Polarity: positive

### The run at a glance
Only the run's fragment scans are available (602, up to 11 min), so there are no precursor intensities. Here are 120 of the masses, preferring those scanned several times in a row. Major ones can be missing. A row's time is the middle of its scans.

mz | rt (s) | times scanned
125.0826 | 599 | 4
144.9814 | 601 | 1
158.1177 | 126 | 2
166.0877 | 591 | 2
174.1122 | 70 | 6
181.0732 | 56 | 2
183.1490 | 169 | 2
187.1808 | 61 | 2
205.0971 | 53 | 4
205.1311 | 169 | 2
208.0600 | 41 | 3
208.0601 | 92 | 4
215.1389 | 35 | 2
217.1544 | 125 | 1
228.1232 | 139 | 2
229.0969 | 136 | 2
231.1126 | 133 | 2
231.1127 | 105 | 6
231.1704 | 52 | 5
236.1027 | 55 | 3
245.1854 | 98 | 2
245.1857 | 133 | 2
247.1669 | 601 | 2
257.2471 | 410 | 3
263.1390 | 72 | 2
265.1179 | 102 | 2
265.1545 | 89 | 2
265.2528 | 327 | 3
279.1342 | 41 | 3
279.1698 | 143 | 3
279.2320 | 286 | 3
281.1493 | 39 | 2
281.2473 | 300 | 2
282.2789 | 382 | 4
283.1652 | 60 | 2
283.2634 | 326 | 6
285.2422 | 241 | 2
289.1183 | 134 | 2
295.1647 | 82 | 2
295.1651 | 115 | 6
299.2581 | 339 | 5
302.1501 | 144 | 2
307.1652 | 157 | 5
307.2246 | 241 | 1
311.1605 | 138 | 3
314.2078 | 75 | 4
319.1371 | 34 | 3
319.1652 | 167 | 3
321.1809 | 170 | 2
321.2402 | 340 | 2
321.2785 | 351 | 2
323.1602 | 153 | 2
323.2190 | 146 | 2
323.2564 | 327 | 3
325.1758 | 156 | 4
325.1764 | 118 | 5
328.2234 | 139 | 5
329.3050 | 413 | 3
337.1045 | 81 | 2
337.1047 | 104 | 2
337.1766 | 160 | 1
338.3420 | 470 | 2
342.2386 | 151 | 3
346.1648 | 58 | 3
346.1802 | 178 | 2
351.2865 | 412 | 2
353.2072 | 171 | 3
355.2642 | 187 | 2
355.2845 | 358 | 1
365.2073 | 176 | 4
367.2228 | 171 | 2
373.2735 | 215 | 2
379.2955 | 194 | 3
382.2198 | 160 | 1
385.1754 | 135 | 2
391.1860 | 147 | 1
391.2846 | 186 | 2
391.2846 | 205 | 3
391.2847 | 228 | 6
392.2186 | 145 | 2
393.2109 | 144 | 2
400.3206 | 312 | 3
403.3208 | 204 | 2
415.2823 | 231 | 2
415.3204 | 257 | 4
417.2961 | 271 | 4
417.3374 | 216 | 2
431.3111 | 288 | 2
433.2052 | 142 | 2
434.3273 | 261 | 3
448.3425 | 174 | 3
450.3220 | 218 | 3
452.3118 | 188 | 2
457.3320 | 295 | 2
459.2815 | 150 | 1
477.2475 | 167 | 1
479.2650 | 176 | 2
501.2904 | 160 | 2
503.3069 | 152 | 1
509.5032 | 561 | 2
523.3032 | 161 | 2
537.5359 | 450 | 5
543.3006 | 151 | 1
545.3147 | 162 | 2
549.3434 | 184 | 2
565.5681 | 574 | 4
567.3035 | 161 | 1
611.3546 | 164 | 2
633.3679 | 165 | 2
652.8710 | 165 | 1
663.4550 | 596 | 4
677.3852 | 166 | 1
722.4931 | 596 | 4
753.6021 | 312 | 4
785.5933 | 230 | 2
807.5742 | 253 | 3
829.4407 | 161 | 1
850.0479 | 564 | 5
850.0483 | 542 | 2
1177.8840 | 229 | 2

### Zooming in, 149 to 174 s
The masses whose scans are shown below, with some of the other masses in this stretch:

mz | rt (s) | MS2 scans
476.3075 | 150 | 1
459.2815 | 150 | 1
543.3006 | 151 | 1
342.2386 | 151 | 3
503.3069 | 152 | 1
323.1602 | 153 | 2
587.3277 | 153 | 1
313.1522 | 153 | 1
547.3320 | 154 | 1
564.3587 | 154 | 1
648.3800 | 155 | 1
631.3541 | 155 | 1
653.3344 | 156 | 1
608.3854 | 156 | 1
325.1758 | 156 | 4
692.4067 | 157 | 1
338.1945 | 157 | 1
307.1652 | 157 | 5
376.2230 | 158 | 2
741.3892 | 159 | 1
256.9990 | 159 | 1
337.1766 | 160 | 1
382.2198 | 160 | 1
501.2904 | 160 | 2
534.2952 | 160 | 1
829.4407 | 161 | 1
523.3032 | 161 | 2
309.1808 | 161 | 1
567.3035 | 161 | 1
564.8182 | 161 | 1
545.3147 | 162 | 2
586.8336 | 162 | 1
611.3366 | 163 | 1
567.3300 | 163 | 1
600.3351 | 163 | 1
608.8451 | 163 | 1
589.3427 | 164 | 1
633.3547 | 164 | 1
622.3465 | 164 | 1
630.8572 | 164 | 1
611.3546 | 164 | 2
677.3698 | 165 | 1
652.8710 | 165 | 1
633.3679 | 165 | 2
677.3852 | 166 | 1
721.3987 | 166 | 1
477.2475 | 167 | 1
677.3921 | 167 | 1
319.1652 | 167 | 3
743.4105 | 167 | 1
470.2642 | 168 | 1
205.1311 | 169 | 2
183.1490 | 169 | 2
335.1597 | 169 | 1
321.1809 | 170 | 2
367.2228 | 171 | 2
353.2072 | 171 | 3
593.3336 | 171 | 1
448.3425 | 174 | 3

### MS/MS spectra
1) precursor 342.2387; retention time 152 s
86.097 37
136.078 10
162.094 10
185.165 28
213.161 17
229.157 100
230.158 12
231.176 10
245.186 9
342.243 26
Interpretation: Ion C17H32N3O4+, likely [M+H]+ of C17H31N3O4; structure open. Confidence 0.81.
Peaks: 245.186: C12H25N2O3+ loss of C5H7NO; 185.165: C10H21N2O+; 86.097: C5H12N+

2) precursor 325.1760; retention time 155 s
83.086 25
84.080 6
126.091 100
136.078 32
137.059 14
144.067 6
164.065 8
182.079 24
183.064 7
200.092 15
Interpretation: Ion C16H25N2O5+, likely [M+H]+ of C16H24N2O5; structure open. A better scan would help confirm this. Confidence 0.72.
Peaks: 200.092: C9H14NO4+; 137.059: C8H9O2+; 126.091: C7H12NO+; 83.086: C6H11+

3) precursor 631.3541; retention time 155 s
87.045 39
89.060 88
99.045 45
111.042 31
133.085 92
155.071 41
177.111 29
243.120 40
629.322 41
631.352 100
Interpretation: Tentative composition C28H55O15+. A better scan would help confirm this.

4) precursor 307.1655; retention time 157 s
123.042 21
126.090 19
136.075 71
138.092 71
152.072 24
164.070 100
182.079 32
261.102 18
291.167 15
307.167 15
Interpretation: Tentative composition C16H23N2O4+. A better scan would help confirm this. Confidence 0.78.
Peaks: 307.167: C16H23N2O4+ (precursor); 164.070: C9H10NO2+; 138.092: C8H12NO+; 136.075: C8H10NO+

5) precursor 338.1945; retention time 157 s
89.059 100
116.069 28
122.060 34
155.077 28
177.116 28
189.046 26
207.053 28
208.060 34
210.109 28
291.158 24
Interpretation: Low-mass fragments fit 89.059 C4H9O2+. Ranked ion formulas (unconfirmed): C18H28NO5+ 0.47.

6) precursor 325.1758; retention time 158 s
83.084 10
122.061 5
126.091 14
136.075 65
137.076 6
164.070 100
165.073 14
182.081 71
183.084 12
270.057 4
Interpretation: Ion C16H25N2O5+, likely [M+H]+ of C16H24N2O5; structure open. A better scan would help confirm this. Confidence 0.73.
Peaks: 182.081: C9H12NO3+; 164.070: C9H10NO2+; 136.075: C8H10NO+; 126.091: C7H12NO+; 83.084: C6H11+

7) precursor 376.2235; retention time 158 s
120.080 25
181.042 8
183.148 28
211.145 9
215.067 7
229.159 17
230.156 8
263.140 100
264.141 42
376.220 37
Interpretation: Tentative composition C20H30N3O4+. Confidence 0.58.
Chance of each structure for C20H29N3O4 [M+H]+: Ile-Pro-Phe, CCC(C)C(N)C(=O)N1CCCC1C(=O)NC(Cc1ccccc1)C(=O)O (0.21); Phe-Pro-Ile, CCC(C)C(NC(=O)C1CCCN1C(=O)C(N)Cc1ccccc1)C(=O)O (0.11); Leu-Pro-Phe, CC(C)CC(N)C(=O)N1CCCC1C(=O)NC(Cc1ccccc1)C(=O)O (0.11); none of these (0.57)
Peaks: 376.220: C20H30N3O4+ (precursor); 263.140: C14H19N2O3+; 229.159: C16H21O+; 211.145: C11H19N2O2+; 183.148: C10H19N2O+; 120.080: C8H10N+

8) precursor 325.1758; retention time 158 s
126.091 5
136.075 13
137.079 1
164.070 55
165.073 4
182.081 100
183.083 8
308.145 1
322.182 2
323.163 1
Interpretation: Ion C16H25N2O5+, likely [M+H]+ of C16H24N2O5; structure open. A better scan would help confirm this. Confidence 0.73.
Peaks: 182.081: C9H12NO3+; 164.070: C9H10NO2+; 136.075: C8H10NO+; 126.091: C7H12NO+

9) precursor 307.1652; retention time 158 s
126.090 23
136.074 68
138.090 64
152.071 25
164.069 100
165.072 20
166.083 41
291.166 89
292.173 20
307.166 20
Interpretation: Tentative composition C16H23N2O4+. A better scan would help confirm this. Some main peaks are unassigned, so the spectrum may be mixed.

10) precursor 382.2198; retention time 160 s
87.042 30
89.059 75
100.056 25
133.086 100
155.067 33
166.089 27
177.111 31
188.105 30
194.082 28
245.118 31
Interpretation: Low-mass fragments fit 133.086 C6H13O3+, 89.059 C4H9O2+.

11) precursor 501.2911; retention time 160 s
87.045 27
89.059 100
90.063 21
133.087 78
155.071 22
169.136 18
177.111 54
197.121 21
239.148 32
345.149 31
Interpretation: Tentative composition C22H45O12+.

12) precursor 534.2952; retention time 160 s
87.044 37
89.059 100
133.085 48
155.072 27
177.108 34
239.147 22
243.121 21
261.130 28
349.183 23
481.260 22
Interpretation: Low-mass fragments fit 89.059 C4H9O2+, 87.044 C4H7O2+.

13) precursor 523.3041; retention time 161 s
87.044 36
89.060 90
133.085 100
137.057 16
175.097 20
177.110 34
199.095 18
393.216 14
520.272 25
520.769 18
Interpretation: Low-mass fragments fit 89.060 C4H9O2+, 87.044 C4H7O2+.

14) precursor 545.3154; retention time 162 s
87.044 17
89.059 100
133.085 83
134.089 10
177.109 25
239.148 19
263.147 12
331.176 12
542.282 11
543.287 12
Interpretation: Low-mass fragments fit 89.059 C4H9O2+, 87.044 C4H7O2+.

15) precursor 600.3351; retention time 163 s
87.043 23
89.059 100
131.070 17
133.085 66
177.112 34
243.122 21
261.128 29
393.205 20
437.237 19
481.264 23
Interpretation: Low-mass fragments fit 89.059 C4H9O2+, 87.043 C4H7O2+.

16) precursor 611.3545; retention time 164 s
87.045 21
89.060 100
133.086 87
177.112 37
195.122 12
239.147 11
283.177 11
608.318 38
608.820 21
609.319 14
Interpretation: Tentative composition C34H52NaO8+. A better scan would help confirm this. Confidence 0.78.
Peaks: 283.177: C12H27O7+; 195.122: C8H19O5+; 87.045: C4H7O2+

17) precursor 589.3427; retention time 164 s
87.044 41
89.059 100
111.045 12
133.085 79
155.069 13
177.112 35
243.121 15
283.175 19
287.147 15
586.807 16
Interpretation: Tentative composition C26H53O14+. Confidence 0.70.
Chance of each structure for C26H52O14 [M+H]+: COC(=O)CCOCCOCCOCCOCCOCCOCCOCCOCCOCCOCCOCCO (0.09); CC(=O)OCCOCCOCCOCCOCCOCCOCCOCCOCCOCCOCCOCCO (in silico) (0.04); none of these (0.87)
Peaks: 287.147: C14H23O6+; 283.175: C12H27O7+; 177.112: C8H17O4+; 155.069: C8H11O3+; 133.085: C6H13O3+; 89.059: C4H9O2+; 87.044: C4H7O2+

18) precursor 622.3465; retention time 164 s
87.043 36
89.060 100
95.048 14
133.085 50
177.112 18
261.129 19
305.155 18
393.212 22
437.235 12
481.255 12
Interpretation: Low-mass fragments fit 89.060 C4H9O2+.

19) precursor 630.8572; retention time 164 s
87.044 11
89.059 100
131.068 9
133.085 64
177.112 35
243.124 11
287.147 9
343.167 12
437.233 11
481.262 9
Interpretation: Low-mass fragments fit 89.059 C4H9O2+, 87.044 C4H7O2+.

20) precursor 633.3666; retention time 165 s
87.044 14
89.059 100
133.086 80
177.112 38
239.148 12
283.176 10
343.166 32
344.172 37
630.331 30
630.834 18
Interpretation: Tentatively COC(=O)CCOCCOCCOCCOCCOCCOCCOCCOCCOCCOCCOCCOCCO (C28H56O15, [M+H]+). A better scan would help confirm this. Confidence 0.62.
Chance of each structure for C28H56O15 [M+H]+: COC(=O)CCOCCOCCOCCOCCOCCOCCOCCOCCOCCOCCOCCOCCO (0.62); none of these (0.38)
Peaks: 283.176: C12H27O7+; 239.148: C10H23O6+; 177.112: C8H17O4+; 133.086: C6H13O3+; 89.059: C4H9O2+; 87.044: C4H7O2+

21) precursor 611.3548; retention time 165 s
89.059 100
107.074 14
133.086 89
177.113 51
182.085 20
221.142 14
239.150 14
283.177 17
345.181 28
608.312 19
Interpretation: Low-mass fragments fit 133.086 C6H13O3+, 89.059 C4H9O2+.

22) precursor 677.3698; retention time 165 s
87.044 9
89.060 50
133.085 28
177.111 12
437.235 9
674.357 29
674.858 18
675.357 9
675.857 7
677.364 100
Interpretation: Low-mass fragments fit 89.060 C4H9O2+, 87.044 C4H7O2+.

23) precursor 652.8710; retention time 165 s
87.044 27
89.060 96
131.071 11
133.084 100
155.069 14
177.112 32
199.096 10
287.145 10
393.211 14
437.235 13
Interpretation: Low-mass fragments fit 131.071 C6H11O3+, 89.060 C4H9O2+, 87.044 C4H7O2+.

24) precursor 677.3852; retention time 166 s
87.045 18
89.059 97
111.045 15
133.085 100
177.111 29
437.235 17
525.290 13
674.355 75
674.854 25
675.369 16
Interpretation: Low-mass fragments fit 111.045 C6H7O2+, 89.059 C4H9O2+, 87.045 C4H7O2+.

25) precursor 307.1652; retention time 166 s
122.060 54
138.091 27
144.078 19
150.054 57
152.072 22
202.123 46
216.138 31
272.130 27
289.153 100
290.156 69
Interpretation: Tentative composition C16H23N2O4+. A better scan would help confirm this.

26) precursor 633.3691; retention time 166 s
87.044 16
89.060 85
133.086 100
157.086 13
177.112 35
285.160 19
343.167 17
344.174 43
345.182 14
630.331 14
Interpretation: Tentatively COC(=O)CCOCCOCCOCCOCCOCCOCCOCCOCCOCCOCCOCCOCCO (C28H56O15, [M+H]+). Confidence 0.68.
Chance of each structure for C28H56O15 [M+H]+: COC(=O)CCOCCOCCOCCOCCOCCOCCOCCOCCOCCOCCOCCOCCO (0.68); none of these (0.32)
Peaks: 345.182: C24H25O2+; 343.167: C24H23O2+; 177.112: C8H17O4+; 157.086: C8H13O3+; 133.086: C6H13O3+; 89.060: C4H9O2+; 87.044: C4H7O2+

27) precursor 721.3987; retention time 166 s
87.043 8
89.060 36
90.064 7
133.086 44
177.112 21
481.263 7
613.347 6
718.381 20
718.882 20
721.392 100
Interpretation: Low-mass fragments fit 89.060 C4H9O2+, 87.043 C4H7O2+.

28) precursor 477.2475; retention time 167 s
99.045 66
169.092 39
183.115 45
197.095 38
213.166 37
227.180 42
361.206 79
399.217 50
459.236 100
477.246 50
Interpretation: Composition C26H37O8+; not identified further. A better scan would help confirm this.

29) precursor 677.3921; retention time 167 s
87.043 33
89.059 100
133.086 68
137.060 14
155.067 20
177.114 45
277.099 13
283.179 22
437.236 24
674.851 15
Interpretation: Low-mass fragments fit 133.086 C6H13O3+, 89.059 C4H9O2+.

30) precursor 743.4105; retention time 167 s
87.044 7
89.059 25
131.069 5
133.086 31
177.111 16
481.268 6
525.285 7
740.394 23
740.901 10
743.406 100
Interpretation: Low-mass fragments fit 89.059 C4H9O2+, 87.044 C4H7O2+.

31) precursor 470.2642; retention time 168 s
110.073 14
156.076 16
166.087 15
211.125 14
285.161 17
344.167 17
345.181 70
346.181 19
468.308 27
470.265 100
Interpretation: Low-mass fragments fit 156.076 C6H10N3O2+.

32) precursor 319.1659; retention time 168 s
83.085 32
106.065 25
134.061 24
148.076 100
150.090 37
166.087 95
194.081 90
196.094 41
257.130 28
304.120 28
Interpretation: Ion C17H23N2O4+, likely [M+H]+ of C17H22N2O4; structure open. Confidence 0.89.
Chance of each structure for C17H22N2O4 [M+H]+: CCc1c(Cc2[nH]c(C(=O)O)c(C)c2CC)[nH]c(C(=O)O)c1C (0.14); none of these (0.86)
Peaks: 194.081: C10H12NO3+; 166.087: C9H12NO2+; 148.076: C9H10NO+; 106.065: C7H8N+; 83.085: C6H11+

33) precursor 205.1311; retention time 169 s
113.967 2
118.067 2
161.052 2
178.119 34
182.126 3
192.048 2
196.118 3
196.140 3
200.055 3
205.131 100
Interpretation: Composition C10H18N2NaO+; not identified further. A better scan would help confirm this. Confidence 0.93.
Peaks: 205.131: C10H18N2NaO+ (precursor); 178.119: C9H17NNaO+ loss of HCN

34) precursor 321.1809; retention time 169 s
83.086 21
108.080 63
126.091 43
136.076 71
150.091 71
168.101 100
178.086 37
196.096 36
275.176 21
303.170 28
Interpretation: Ion C17H25N2O4+, likely [M+H]+ of C17H24N2O4; structure open. A better scan would help confirm this. Confidence 0.90.
Peaks: 303.170: C17H23N2O3+ loss of H2O; 275.176: C16H23N2O2+ loss of CH2O2; 196.096: C10H14NO3+; 178.086: C10H12NO2+; 168.101: C9H14NO2+; 150.091: C9H12NO+; 136.076: C8H10NO+; 126.091: C7H12NO+; 108.080: C7H10N+; 83.086: C6H11+

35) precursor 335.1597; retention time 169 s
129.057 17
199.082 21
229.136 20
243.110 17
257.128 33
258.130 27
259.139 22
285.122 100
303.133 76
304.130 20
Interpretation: Tentative composition C17H23N2O5+. Confidence 0.53.
Peaks: 303.133: C16H19N2O4+ loss of CH4O; 285.122: C16H17N2O3+; 257.128: C15H17N2O2+ loss of C2H6O3; 243.110: C11H17NO5+•; 129.057: C9H7N+•

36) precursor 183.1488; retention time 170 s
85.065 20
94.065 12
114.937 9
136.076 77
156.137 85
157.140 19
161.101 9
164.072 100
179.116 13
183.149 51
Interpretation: Composition C10H19N2O+; not identified further. A better scan would help confirm this. Some main peaks are unassigned, so the spectrum may be mixed.

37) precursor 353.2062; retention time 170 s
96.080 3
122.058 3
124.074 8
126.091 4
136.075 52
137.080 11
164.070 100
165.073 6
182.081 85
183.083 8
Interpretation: Tentative composition C18H29N2O5+. Confidence 0.71.
Peaks: 182.081: C9H12NO3+; 164.070: C9H10NO2+; 136.075: C8H10NO+; 126.091: C7H12NO+

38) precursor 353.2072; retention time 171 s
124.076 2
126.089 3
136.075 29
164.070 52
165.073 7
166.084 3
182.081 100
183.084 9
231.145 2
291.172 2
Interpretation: Tentative composition C18H29N2O5+. Confidence 0.71.
Peaks: 182.081: C9H12NO3+; 164.070: C9H10NO2+; 136.075: C8H10NO+

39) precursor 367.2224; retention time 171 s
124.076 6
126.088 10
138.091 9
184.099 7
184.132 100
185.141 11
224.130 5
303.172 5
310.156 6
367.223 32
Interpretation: Tentative composition C19H31N2O5+. Confidence 0.53.
Peaks: 367.223: C19H31N2O5+ (precursor); 303.172: C17H23N2O3+; 184.132: C10H18NO2+; 138.091: C8H12NO+; 124.076: C7H10NO+

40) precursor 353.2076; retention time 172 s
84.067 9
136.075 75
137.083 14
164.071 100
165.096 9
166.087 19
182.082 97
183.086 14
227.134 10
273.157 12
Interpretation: Tentative composition C18H29N2O5+. Confidence 0.55.
Chance of each structure for C18H28N2O5 [M+H]+: CC(C)(C)OC(=O)NC(C=CC(=O)OC1CCC1)CC1CCNC1=O (0.11); Cc1cc(C)n(C)c(=O)c1C(=O)N(CC(C)C)C1COCC(O)C1O (0.05); none of these (0.84)
Peaks: 182.082: C9H12NO3+; 164.071: C9H10NO2+; 137.083: C8H11NO+•; 136.075: C8H10NO+

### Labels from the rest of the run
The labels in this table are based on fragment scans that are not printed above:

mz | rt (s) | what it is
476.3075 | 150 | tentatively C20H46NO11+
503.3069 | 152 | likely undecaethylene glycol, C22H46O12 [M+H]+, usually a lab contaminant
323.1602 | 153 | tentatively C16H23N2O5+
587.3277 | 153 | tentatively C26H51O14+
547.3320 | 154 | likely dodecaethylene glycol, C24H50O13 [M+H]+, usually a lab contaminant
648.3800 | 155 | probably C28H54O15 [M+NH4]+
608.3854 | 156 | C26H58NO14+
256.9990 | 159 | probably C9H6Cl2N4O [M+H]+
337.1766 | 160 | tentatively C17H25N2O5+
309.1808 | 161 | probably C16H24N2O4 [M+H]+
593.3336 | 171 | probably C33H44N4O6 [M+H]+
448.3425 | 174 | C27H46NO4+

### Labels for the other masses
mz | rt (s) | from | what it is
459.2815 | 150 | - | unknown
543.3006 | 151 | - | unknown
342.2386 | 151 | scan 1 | probably C17H31N3O4 [M+H]+
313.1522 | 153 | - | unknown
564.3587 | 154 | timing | probably [M+NH4]+ of the molecule that gives 547.3320 (likely dodecaethylene glycol), usually a lab contaminant
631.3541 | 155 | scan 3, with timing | probably [M+H]+ of the molecule that gives 648.3800 (C28H54O15)
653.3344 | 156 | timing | probably [M+Na]+ of the molecule that gives 648.3800 (C28H54O15)
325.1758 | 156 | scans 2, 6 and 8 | probably C16H24N2O5 [M+H]+
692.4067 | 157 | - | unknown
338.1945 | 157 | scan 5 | unknown
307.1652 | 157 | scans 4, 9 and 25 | tentatively C16H23N2O4+
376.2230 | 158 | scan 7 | tentatively C20H30N3O4+
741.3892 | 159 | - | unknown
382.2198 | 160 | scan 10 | unknown
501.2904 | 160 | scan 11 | tentatively C22H45O12+, in a PEG-type series, so probably a contaminant
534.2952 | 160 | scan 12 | unknown
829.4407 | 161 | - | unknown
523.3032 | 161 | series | likely an ethoxylated polymer, in a series with steps of C2H4O
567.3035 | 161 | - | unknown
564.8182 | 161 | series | likely an ethoxylated polymer, in a series with steps of C2H4O
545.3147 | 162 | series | likely an ethoxylated polymer, in a series with steps of C2H4O
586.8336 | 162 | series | likely an ethoxylated polymer, in a series with steps of C2H4O
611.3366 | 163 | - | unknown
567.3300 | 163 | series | likely an ethoxylated polymer, in a series with steps of C2H4O
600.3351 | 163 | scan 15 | unknown
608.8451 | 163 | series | likely an ethoxylated polymer, in a series with steps of C2H4O
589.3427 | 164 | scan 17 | tentatively C26H53O14+, in a PEG-type series, so probably a contaminant
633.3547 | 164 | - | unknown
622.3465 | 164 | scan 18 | unknown
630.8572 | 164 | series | likely an ethoxylated polymer, in a series with steps of C2H4O
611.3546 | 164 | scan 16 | tentatively C34H52NaO8+, in a PEG-type series, so probably a contaminant
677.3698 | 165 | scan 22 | unknown
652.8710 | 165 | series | likely an ethoxylated polymer, in a series with steps of C2H4O
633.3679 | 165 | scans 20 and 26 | tentatively COC(=O)CCOCCOCCOCCOCCOCCOCCOCCOCCOCCOCCOCCOCCO, C28H56O15 [M+H]+, usually a lab contaminant
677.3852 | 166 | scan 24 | unknown
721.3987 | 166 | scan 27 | unknown
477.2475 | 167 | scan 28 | probably C26H37O8+
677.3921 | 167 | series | likely an ethoxylated polymer, in a series with steps of C2H4O
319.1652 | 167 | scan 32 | probably C17H22N2O4 [M+H]+
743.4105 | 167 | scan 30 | unknown
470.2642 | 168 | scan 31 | unknown
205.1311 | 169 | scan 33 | probably C10H18N2NaO+
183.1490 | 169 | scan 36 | probably C10H19N2O+ (the spectrum may be mixed)
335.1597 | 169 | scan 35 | tentatively C17H23N2O5+
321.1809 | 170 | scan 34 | probably C17H24N2O4 [M+H]+
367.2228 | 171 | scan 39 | tentatively C19H31N2O5+
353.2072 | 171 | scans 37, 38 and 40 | tentatively C18H29N2O5+

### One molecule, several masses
- At 154 s, 2 masses probably come from one molecule, likely dodecaethylene glycol (C24H50O13), usually a lab contaminant: 547.3320 [M+H]+ and 564.3587 [M+NH4]+.
- At 155 s, 3 masses probably come from one molecule, C28H54O15: 648.3800 [M+NH4]+, 631.3541 [M+H]+ and 653.3344 [M+Na]+.